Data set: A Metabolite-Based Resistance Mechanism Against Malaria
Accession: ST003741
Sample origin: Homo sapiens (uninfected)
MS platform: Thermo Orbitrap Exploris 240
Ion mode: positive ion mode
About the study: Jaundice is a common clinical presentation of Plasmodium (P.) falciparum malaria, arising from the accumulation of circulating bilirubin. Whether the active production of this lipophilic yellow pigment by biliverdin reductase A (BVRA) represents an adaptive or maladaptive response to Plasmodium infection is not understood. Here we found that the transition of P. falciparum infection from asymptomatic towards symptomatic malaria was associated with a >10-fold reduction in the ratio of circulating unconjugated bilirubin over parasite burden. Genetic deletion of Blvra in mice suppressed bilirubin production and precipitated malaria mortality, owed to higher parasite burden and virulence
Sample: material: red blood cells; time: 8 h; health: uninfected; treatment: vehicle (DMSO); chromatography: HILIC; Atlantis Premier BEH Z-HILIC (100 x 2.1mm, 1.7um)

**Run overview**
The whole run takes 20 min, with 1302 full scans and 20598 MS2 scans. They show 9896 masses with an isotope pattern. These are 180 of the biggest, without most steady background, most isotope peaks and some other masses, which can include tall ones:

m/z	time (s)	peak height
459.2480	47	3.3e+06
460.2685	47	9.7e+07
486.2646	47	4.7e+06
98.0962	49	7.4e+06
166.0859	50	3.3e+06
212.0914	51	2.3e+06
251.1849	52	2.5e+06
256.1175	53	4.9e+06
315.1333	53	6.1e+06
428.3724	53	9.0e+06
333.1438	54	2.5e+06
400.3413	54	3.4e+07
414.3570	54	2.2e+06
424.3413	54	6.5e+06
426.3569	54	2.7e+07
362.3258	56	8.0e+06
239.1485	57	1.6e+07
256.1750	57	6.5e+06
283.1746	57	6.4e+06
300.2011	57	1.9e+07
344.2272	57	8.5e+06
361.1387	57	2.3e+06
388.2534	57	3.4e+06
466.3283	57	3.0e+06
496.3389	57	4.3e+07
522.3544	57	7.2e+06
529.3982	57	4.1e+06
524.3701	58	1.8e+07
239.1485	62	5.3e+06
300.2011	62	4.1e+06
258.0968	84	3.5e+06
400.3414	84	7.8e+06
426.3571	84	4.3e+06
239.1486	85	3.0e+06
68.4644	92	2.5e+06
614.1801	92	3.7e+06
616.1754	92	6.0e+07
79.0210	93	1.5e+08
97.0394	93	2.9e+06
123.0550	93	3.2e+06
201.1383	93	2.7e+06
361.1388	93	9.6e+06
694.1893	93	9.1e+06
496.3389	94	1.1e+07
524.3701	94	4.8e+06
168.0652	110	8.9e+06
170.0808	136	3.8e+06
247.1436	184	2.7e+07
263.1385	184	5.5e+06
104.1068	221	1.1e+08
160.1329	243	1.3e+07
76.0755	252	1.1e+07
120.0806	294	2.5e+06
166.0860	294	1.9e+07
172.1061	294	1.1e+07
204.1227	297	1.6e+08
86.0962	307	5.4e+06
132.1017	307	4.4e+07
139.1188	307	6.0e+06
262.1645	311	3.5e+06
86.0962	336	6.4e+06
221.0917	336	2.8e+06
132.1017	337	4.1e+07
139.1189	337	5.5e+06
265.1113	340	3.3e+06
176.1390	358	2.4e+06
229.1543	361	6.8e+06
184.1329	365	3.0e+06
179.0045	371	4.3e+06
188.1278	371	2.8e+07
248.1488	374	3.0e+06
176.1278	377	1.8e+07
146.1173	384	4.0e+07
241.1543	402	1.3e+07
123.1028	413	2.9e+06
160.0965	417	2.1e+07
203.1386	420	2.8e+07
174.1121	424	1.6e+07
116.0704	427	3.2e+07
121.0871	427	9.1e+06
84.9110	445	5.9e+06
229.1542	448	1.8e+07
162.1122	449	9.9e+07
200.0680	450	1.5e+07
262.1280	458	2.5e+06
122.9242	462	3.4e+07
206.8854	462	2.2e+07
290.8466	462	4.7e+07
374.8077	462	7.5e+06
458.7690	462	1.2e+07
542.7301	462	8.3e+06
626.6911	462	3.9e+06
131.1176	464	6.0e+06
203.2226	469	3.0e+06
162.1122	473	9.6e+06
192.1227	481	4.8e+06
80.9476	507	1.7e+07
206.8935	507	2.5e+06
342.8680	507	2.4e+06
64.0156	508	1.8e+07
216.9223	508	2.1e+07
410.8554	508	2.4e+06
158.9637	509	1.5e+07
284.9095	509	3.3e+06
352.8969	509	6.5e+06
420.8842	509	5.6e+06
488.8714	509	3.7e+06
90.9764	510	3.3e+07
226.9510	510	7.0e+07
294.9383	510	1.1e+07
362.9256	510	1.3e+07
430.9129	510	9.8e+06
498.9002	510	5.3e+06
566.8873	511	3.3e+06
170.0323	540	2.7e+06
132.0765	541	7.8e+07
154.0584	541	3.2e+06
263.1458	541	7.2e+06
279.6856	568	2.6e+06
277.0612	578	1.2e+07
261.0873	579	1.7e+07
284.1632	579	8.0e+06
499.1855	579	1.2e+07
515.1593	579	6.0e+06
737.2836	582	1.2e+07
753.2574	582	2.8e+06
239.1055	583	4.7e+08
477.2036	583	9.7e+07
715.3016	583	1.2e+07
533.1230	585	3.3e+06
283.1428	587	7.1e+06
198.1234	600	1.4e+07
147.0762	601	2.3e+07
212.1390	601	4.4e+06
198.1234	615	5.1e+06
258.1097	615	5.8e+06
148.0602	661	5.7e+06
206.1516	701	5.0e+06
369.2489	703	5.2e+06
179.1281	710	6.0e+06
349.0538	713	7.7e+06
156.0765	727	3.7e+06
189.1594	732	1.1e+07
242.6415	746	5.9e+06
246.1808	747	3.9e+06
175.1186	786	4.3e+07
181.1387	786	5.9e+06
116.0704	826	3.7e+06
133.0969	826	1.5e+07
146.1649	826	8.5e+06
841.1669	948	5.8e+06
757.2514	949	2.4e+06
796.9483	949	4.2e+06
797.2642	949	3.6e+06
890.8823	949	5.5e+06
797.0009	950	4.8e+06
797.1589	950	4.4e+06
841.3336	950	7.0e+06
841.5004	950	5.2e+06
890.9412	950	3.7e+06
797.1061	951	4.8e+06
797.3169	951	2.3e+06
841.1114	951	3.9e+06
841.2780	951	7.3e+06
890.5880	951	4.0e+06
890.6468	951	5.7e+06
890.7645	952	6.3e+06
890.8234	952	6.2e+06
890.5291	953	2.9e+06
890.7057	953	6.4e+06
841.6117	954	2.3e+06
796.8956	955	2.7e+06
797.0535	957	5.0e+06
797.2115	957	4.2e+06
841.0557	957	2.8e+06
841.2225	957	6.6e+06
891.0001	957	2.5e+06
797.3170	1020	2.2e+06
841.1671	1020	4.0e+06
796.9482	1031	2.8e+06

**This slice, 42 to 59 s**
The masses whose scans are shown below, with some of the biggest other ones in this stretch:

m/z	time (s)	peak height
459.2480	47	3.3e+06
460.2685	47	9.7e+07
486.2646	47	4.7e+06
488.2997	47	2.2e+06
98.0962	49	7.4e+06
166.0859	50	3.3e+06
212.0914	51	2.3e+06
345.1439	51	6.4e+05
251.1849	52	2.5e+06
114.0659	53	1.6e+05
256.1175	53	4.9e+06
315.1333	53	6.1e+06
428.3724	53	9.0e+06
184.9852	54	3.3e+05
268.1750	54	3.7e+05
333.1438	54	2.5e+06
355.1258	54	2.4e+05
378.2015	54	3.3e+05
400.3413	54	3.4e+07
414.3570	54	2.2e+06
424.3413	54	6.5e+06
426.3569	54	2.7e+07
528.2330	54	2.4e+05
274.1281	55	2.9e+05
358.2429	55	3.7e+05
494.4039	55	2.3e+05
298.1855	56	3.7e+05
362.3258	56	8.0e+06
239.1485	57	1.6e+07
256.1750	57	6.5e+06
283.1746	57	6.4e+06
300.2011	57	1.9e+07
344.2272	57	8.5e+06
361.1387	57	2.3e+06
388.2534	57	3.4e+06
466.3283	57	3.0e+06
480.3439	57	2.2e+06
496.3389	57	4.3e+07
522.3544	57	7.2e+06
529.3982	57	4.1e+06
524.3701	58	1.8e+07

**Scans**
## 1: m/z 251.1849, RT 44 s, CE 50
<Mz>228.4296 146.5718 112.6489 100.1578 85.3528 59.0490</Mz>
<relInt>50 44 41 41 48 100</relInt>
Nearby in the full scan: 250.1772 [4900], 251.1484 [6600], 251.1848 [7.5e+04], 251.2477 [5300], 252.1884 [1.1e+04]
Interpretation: Ion formula C12H27O5+; adduct and structure open. This scan alone may not settle the call. Some main peaks are unassigned, so the spectrum may be mixed.

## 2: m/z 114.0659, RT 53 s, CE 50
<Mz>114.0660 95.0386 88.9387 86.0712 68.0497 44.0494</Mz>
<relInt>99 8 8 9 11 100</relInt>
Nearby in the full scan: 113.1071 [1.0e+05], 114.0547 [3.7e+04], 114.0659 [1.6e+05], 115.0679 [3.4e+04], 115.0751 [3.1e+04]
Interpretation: By mass alone: 86.0712 C3H8N3+, 68.0497 C4H6N+, 44.0494 C2H6N+. No formula scored well. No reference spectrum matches.

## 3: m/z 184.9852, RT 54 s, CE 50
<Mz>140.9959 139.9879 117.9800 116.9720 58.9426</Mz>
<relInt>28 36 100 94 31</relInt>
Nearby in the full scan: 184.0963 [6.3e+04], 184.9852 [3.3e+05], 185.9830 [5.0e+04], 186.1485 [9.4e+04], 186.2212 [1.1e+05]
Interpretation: Reads as inorganic or metal-containing ion. Estimated probability 0.80.

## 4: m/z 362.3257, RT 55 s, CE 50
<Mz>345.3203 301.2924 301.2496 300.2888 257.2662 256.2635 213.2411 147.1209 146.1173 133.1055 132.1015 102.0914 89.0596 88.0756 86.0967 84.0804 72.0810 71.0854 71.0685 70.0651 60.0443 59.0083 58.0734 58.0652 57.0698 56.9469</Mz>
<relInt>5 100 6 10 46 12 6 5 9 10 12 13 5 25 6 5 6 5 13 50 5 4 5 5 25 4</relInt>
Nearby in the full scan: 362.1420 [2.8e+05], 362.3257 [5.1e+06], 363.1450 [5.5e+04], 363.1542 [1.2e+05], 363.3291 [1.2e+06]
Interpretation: Likely formula C20H44NO4 ([M]+, ion C20H44NO4+).

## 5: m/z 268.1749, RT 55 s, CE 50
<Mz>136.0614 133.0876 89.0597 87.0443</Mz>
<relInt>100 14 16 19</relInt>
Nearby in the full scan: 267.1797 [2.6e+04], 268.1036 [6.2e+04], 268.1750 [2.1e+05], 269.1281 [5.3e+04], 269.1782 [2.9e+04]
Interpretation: Ion formula C11H26NO6+; adduct and structure open. This scan alone may not settle the call.

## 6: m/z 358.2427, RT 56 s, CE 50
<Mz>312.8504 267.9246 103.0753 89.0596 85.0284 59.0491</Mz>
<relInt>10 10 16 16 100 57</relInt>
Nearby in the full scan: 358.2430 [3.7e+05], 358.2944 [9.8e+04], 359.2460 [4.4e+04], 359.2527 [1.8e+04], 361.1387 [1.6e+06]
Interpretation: Tentatively COCCOCCOCCOCCOCCOCCOCCO (C15H32O8, [M+NH4]+). Estimated probability 0.63. Class: Organooxygen compounds.
Possible structures for C15H32O8 [M+NH4]+ (probability): 63% COCCOCCOCCOCCOCCOCCOCCO | 37% other
Peak assignments: 103.0753: C5H11O2+ | 89.0596: C4H9O2+ | 85.0284: C4H5O2+ | 59.0491: C3H7O+

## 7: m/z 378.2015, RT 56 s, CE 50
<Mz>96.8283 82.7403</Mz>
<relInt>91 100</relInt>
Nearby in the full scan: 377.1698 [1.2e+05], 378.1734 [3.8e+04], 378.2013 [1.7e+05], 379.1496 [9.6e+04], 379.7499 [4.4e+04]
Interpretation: Tentative composition C19H28N3O5+. This ion alone may not settle the call. Some main peaks are unassigned, so the spectrum may be mixed.

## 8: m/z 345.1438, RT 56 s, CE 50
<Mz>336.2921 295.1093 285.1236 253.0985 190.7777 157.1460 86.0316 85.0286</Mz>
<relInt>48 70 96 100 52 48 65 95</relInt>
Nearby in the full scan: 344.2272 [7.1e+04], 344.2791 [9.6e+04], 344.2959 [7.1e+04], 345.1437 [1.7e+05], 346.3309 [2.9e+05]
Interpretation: Tentative composition C18H21N2O5+. This scan alone may not settle the call.

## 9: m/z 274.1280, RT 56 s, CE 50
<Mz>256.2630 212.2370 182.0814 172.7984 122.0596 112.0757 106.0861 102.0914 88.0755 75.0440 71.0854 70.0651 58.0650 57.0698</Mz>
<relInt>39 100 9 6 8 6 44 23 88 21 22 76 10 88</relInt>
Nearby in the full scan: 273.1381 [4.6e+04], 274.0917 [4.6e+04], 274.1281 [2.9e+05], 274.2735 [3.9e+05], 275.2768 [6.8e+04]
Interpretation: Tentative composition C12H20NO6+. Estimated probability 0.65. The spectrum may be mixed.
Peak assignments: 182.0814: C9H12NO3+ (C3H8O3 lost) | 122.0596: C7H8NO+ | 112.0757: C6H10NO+ | 106.0861: C4H12NO2+ | 102.0914: C5H12NO+ | 88.0755: C4H10NO+ | 75.0440: C3H7O2+ | 71.0854: C5H11+ | 70.0651: C4H8N+ | 58.0650: C3H8N+ | 57.0698: C4H9+

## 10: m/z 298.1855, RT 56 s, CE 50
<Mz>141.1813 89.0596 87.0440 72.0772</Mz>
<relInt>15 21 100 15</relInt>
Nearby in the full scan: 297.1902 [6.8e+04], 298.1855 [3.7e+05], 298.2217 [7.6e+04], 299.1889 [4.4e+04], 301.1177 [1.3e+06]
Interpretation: Tentative composition C12H28NO7+. Estimated probability 0.52.
Peak assignments: 89.0596: C4H9O2+ | 87.0440: C4H7O2+

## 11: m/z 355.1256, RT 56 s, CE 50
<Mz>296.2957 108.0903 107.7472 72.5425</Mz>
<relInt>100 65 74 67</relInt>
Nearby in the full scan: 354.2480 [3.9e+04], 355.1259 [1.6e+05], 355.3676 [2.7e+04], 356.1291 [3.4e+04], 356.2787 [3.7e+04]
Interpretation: Tentative composition C17H20N2NaO5+. This ion alone may not settle the call. Some main peaks are unassigned, so the spectrum may be mixed.

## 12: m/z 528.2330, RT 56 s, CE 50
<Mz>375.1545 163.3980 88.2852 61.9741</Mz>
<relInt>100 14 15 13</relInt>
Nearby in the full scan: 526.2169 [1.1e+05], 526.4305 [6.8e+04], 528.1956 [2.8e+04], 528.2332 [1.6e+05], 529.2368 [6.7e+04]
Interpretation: Tentative composition C27H34N3O8+. This scan alone may not settle the call. Estimated probability 0.75.
Peak assignments: 375.1545: C19H23N2O6+

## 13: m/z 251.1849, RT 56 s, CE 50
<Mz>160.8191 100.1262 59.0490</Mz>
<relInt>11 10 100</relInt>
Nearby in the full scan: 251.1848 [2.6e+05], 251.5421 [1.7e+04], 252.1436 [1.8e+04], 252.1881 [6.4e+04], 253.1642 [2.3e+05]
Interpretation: Tentative composition C12H27O5+. Estimated probability 0.90.
Possible structures for C12H26O5 [M+H]+ (probability): 40% Tetrapropylene glycol, CC(O)COC(C)COC(C)COC(C)CO | 4% CC(O)COC(C)COCC(C)OCC(C)O | 56% other
Peak assignments: 59.0490: C3H7O+

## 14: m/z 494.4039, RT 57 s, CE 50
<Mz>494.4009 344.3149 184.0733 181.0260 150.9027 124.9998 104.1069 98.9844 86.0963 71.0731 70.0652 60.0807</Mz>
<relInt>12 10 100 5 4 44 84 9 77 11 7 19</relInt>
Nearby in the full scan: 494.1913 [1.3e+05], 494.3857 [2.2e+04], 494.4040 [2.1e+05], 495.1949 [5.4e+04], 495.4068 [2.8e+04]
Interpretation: By mass alone: 104.1069 C5H14NO+, 86.0963 C5H12N+, 70.0652 C4H8N+, 60.0807 C3H10N+. Often a marker: 104.1069 (choline); isomers are possible. No formula scored well. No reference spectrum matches.

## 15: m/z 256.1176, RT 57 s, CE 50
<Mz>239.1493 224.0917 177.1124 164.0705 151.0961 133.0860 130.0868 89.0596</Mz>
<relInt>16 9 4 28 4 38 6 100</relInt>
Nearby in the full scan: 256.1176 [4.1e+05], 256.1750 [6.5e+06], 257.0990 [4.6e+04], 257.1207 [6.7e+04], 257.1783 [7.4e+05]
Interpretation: Likely formula C12H17NO5 ([M+H]+, ion C12H18NO5+). Estimated probability 0.73. The spectrum may be mixed.
Peak assignments: 224.0917: C11H14NO4+ (CH4O lost) | 164.0705: C9H10NO2+ (C3H8O3 lost) | 151.0961: C6H15O4+ | 133.0860: C6H13O3+ | 130.0868: C6H12NO2+ | 89.0596: C4H9O2+

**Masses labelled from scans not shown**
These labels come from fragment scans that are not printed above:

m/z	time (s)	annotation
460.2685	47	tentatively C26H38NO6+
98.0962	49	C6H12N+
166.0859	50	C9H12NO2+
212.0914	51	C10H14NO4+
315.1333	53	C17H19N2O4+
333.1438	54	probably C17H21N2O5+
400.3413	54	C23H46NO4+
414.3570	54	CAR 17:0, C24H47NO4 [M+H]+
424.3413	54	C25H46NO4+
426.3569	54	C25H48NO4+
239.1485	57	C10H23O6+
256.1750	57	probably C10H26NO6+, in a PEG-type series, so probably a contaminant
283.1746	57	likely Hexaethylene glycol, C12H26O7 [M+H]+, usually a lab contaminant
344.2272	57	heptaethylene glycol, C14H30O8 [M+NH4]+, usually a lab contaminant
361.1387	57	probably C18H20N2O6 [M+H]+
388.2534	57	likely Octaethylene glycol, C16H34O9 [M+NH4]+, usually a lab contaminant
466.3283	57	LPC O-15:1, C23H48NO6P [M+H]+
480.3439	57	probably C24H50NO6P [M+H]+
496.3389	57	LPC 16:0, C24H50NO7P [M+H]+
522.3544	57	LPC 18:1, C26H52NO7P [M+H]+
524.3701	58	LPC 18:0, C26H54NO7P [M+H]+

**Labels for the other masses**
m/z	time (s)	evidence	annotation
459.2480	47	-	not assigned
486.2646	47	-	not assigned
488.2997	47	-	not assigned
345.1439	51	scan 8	tentatively C18H21N2O5+
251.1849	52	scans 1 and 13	probably C12H27O5+ (the spectrum may be mixed)
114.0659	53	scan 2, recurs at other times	not assigned (perhaps background, or a peak's tail)
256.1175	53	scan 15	probably C12H17NO5 [M+H]+ (the spectrum may be mixed)
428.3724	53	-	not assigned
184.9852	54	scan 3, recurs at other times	probably an inorganic or metal-containing ion (perhaps background, or a peak's tail)
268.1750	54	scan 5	probably C11H26NO6+
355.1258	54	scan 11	tentatively C17H20N2NaO5+ (the spectrum may be mixed)
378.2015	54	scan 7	tentatively C19H28N3O5+ (the spectrum may be mixed)
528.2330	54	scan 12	tentatively C27H34N3O8+
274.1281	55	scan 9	tentatively C12H20NO6+ (the spectrum may be mixed)
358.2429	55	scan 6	tentatively COCCOCCOCCOCCOCCOCCOCCO, C15H32O8 [M+NH4]+, usually a lab contaminant
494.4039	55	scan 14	not assigned
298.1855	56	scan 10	tentatively C12H28NO7+
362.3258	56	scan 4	probably C20H44NO4 [M]+
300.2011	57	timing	probably [M+NH4]+ of the molecule that gives 283.1746 (likely Hexaethylene glycol), usually a lab contaminant
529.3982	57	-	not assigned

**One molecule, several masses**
- At 57 s, 2 masses probably come from one molecule, likely Hexaethylene glycol (C12H26O7), usually a lab contaminant: 283.1746 [M+H]+ and 300.2011 [M+NH4]+.